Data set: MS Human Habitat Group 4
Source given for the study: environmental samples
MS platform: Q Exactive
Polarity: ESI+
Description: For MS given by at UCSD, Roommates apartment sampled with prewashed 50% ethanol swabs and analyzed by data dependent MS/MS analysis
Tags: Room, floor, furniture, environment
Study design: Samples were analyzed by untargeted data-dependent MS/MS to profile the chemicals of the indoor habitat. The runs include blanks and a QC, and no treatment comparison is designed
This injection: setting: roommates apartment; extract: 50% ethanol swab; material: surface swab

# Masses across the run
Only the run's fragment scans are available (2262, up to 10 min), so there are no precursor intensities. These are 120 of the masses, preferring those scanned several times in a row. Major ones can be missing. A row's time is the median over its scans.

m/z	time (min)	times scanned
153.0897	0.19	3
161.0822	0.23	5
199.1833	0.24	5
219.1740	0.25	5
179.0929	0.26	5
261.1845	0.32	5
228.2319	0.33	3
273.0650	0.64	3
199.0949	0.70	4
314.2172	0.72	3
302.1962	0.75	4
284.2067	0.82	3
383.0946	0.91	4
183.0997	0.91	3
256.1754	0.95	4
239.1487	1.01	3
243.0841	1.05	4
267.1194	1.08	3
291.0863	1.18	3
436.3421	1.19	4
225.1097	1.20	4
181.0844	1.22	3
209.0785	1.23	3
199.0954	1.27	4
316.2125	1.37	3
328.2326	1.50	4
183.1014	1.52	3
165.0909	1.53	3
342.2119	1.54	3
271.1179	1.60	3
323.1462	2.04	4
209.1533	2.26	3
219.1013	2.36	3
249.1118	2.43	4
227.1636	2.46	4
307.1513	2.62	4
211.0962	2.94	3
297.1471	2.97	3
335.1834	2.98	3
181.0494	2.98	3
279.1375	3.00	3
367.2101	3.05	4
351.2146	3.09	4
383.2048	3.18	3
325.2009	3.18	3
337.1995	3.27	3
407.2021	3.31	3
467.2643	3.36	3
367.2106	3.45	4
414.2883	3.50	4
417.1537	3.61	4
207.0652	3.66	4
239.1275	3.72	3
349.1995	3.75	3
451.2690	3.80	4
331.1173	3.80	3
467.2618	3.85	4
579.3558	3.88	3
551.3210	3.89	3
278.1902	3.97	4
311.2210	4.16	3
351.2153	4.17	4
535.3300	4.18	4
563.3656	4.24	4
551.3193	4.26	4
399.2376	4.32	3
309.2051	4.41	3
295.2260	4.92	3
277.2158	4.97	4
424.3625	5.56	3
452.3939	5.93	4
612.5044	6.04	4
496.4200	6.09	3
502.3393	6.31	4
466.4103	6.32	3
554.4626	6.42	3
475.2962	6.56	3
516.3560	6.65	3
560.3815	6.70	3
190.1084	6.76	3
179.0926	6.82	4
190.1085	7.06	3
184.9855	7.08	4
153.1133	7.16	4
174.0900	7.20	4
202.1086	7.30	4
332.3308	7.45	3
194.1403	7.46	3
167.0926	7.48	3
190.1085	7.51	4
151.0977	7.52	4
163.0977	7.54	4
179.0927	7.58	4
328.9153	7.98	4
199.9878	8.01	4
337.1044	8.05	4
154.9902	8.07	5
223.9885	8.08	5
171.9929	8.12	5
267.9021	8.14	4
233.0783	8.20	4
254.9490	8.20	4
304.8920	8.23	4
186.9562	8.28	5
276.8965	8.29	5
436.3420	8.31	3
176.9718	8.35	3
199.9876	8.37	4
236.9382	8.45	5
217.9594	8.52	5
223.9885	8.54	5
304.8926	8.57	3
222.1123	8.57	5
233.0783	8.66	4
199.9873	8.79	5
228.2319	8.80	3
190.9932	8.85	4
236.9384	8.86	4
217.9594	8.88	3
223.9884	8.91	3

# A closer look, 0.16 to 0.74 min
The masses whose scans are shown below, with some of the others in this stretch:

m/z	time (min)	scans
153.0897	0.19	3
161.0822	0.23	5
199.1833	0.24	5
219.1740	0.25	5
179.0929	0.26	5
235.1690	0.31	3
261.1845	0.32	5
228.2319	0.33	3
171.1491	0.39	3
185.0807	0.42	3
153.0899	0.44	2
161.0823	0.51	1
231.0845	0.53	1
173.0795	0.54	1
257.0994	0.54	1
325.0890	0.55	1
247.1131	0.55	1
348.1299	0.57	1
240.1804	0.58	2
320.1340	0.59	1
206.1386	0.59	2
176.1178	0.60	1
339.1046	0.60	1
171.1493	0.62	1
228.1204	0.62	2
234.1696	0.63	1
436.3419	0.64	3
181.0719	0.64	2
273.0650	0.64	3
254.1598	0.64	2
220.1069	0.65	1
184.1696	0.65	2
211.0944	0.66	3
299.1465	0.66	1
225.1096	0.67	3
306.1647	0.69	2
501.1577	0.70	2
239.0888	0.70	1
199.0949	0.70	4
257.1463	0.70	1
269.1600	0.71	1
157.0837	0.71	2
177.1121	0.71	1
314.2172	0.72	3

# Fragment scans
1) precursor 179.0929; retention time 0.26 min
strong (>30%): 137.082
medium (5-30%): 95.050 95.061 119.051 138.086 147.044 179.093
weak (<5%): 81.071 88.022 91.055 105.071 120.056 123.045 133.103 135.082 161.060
Ion formula probably C8H11N4O+. This scan alone may not settle the call. (p = 0.70).
Assigned peaks: m/z 95.061 C5H7N2+ (C3H4N2O lost); m/z 137.082 C6H9N4+ (C2H2O lost); m/z 147.044 C7H5N3O+•; m/z 179.093 C8H11N4O+ precursor

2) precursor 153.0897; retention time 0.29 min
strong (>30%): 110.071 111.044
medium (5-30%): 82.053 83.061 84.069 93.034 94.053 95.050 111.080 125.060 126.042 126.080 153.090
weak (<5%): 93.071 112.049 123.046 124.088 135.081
C9H13O2+; most likely C9H12O2 as [M+H]+. No structure assigned.

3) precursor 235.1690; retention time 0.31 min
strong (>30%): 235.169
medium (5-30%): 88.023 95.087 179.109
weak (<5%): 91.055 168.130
C15H23O2+; most likely C15H22O2 as [M+H]+. No structure assigned.

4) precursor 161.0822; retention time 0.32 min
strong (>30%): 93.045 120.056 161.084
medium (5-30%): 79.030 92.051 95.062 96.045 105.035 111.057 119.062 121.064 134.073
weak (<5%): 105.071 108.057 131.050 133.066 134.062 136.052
Mass differences fit HCN to 134.073. Small ions: 120.056 C6H6N3+, 96.045 C5H6NO+, 93.045 C5H5N2+. No confident formula. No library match.

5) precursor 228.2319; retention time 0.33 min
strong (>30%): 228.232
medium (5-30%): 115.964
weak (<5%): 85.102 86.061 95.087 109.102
Ion formula C14H30NO+; adduct and structure open. This scan alone may not settle the call.

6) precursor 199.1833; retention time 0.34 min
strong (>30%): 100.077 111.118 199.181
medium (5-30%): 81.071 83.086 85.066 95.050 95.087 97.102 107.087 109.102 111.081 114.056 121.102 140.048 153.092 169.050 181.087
No confident formula. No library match.

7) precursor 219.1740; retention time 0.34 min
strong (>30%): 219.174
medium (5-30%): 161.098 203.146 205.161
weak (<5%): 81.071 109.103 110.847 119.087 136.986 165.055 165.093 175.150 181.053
Ion formula C15H23O+; adduct and structure open.

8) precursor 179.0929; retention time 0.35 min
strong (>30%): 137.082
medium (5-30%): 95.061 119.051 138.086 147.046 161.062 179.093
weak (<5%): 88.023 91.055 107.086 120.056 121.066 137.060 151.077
Ion formula probably C8H11N4O+. This scan alone may not settle the call. (p = 0.76).
Assigned peaks: m/z 95.061 C5H7N2+ (C3H4N2O lost); m/z 137.082 C6H9N4+ (C2H2O lost); m/z 179.093 C8H11N4O+ precursor

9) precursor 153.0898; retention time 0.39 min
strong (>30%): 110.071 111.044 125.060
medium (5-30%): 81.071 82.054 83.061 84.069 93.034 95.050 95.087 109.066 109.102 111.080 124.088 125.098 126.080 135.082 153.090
Reads as inorganic or metal-containing ion. This scan alone may not settle the call. (p = 0.78)

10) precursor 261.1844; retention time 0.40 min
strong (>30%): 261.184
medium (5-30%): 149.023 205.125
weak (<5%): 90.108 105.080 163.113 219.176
Ion formula probably C17H25O2+. The call may need more than this one scan.

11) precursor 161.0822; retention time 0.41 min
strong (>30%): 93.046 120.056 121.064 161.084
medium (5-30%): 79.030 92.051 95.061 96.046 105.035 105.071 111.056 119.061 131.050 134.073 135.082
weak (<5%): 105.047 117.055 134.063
Mass differences fit HCN to 134.073. Small ions: 120.056 C6H6N3+. No confident formula. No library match.

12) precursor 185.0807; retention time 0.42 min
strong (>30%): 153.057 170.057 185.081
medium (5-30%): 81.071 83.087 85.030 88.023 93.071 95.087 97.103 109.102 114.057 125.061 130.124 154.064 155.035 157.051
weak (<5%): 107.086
Ion formula C9H13O4+; adduct and structure open. This scan alone may not settle the call. Some main peaks are unassigned, so the spectrum may be mixed.

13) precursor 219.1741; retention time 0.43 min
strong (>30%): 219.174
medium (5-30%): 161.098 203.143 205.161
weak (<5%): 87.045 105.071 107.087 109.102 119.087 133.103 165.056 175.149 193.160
Ion formula probably C15H23O+. (p = 0.88).
Assigned peaks: m/z 105.071 C8H9+; m/z 107.087 C8H11+; m/z 109.102 C8H13+; m/z 119.087 C9H11+; m/z 175.149 C13H19+ (C2H4O lost); m/z 193.160 C13H21O+ (C2H2 lost); m/z 203.143 C14H19O+ (CH4 lost); m/z 219.174 C15H23O+ precursor
Structure candidates for C15H24O2 [M+H-H2O]+, most likely first: 49% 3,5-Di-tert-butyl-4-hydroxybenzyl alcohol, CC(C)(C)c1cc(CO)cc(C(C)(C)C)c1O; 7% 2,6-di-tert-butyl-4-methoxyphenol, COc1cc(C(C)(C)C)c(O)c(C(C)(C)C)c1; 3% 2,5-Di-tert-butyl-4-methoxyphenol, COc1cc(C(C)(C)C)c(O)cc1C(C)(C)C; 41% other

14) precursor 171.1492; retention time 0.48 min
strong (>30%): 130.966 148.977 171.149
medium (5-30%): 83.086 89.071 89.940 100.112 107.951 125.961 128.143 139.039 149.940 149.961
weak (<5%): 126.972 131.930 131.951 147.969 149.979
Ion formula probably C9H19N2O+. This scan alone may not settle the call. Some main peaks are unassigned, so the spectrum may be mixed.

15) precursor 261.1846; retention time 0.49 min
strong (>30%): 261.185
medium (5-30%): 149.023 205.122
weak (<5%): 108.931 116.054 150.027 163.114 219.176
Ion formula probably C17H25O2+. The call may need more than this one scan.

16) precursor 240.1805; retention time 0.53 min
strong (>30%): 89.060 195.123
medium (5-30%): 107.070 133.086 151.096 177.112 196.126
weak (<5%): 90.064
Likely 3,6,9,12-Tetraoxatetradecan-1-ol, CCOCCOCCOCCOCCO (C10H22O5, [M+NH4]+). (p = 0.73). Likely class: Organooxygen compounds.
Assigned peaks: m/z 89.060 C4H9O2+; m/z 107.070 C4H11O3+; m/z 151.096 C6H15O4+ (C4H11NO lost); m/z 177.112 C8H17O4+; m/z 195.123 C8H19O5+ (C2H7N lost)
Structure candidates for C10H22O5 [M+NH4]+, most likely first: 73% 3,6,9,12-Tetraoxatetradecan-1-ol, CCOCCOCCOCCOCCO; 27% other

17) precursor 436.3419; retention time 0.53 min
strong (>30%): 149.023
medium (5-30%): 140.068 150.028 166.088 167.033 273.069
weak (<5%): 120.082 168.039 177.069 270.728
Ion formula probably C26H46NO4+. (p = 0.72). Likely class: Benzene and substituted derivatives.
Assigned peaks: m/z 149.023 C8H5O3+; m/z 167.033 C8H7O4+

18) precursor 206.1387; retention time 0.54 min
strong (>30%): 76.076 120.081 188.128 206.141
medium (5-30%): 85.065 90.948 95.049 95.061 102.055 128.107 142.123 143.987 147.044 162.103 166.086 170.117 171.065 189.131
Mass differences fit H2O to 188.128, 2 H2O to 170.117, CH2O2 + H2O to 142.123. Ranked ion formulas (unconfirmed): C9H20NO4+ 0.93. The first would be C9H19NO4 as [M+H]+. Under C9H20NO4+: fragments: 188.128 C9H18NO3+, 170.117 C9H16NO2+, 142.123 C8H16NO+, 128.107 C7H14NO+, 120.081 C8H10N+, 102.055 C4H8NO2+, 95.049 C6H7O+, 85.065 C5H9O+, 76.076 C3H10NO+. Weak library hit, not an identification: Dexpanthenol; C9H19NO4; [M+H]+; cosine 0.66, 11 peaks.

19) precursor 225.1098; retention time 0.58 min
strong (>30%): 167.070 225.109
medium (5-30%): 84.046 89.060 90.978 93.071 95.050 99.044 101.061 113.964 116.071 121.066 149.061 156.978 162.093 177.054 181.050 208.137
Ion formula probably C10H18NaO4+. This scan alone may not settle the call.

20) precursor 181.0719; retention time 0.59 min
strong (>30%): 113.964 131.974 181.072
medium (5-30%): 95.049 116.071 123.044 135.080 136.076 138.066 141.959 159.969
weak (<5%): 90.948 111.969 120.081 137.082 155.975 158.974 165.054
Ion formula probably C7H9N4O2+. Some main peaks are unassigned, so the spectrum may be mixed.

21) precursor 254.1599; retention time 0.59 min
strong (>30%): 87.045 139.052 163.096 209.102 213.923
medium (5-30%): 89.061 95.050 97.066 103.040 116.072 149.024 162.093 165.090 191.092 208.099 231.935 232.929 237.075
Ion formula C10H24NO6+; adduct and structure open. This scan alone may not settle the call.

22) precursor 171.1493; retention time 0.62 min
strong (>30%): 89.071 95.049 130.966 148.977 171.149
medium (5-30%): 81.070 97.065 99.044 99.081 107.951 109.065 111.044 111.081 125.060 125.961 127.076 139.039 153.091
Ion formula probably C9H19N2O+. Some main peaks are unassigned, so the spectrum may be mixed.

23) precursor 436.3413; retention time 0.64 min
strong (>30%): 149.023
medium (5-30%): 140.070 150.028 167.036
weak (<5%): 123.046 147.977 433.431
Ion formula probably C26H46NO4+. (p = 0.72). Likely class: Benzene and substituted derivatives.
Assigned peaks: m/z 140.070 C7H10NO2+; m/z 149.023 C8H5O3+

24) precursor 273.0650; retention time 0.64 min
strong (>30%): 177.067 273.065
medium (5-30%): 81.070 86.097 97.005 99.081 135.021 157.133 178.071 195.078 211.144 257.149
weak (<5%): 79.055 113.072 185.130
Small ions: 99.081 C6H11O+, 86.097 C5H12N+, 81.070 C6H9+. No confident formula. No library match.

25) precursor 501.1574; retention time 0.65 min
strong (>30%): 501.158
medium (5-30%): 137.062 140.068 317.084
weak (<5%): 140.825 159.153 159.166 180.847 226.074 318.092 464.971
Ion formula C20H30NaO13+; adduct and structure open. This scan alone may not settle the call.

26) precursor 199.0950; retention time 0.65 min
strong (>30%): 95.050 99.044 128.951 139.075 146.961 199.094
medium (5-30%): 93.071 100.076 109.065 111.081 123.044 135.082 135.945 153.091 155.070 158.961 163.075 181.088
Mass differences fit 2 H2O to 163.075, CH2O2 to 153.091, C2H4O2 to 139.075. Small ions: 155.070 C8H11O3+, 123.044 C7H7O2+, 111.081 C7H11O+, 109.065 C7H9O+, 99.044 C5H7O2+, 95.050 C6H7O+. No confident formula. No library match.

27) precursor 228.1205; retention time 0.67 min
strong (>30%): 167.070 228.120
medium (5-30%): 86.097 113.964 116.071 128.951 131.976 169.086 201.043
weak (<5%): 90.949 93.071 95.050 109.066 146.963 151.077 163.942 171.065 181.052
Ion formula C9H19NNaO4+; adduct and structure open. This ion alone may not settle the call.

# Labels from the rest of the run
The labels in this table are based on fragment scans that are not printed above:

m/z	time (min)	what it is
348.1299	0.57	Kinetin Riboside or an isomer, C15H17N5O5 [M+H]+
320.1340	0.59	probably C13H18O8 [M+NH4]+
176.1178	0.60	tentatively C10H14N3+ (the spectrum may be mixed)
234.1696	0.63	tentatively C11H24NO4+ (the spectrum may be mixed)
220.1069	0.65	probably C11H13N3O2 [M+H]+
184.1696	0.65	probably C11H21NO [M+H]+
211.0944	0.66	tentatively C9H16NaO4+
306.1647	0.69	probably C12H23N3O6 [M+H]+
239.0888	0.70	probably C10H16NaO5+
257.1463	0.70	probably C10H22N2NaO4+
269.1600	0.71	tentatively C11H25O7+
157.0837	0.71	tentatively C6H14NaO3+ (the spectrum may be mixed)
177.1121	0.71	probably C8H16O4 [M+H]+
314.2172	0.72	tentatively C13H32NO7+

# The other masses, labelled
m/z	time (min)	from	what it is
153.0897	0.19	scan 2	probably C9H12O2 [M+H]+
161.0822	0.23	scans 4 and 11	unknown
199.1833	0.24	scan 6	unknown
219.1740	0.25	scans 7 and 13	probably C15H23O+
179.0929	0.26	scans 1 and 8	tentatively C8H11N4O+
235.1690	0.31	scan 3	probably C15H22O2 [M+H]+
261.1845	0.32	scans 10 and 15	tentatively C17H25O2+
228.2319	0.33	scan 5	probably C14H30NO+
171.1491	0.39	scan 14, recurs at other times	tentatively C9H19N2O+ (the spectrum may be mixed) (perhaps background, or a peak's tail)
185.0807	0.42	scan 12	probably C9H13O4+ (the spectrum may be mixed)
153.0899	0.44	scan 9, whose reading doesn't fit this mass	unknown
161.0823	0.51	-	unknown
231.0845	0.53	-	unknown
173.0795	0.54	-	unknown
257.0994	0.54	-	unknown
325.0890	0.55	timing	probably [M+Na]+ of the molecule that gives 320.1340 (C13H18O8)
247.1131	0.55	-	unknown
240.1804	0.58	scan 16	likely 3,6,9,12-Tetraoxatetradecan-1-ol, C10H22O5 [M+NH4]+, usually a lab contaminant
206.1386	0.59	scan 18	unknown
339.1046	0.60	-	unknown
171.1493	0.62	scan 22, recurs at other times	tentatively C9H19N2O+ (the spectrum may be mixed) (perhaps background, or a peak's tail)
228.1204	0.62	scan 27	probably C9H19NNaO4+
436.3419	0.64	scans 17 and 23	tentatively C26H46NO4+
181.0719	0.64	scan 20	tentatively C7H9N4O2+ (the spectrum may be mixed)
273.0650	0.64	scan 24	unknown
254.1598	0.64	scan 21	probably C10H24NO6+
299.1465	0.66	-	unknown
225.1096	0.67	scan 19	tentatively C10H18NaO4+
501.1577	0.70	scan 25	probably C20H30NaO13+
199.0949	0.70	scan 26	unknown

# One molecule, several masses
- At 0.59 min, 2 masses probably come from one molecule, C13H18O8: 320.1340 [M+NH4]+ and 325.0890 [M+Na]+.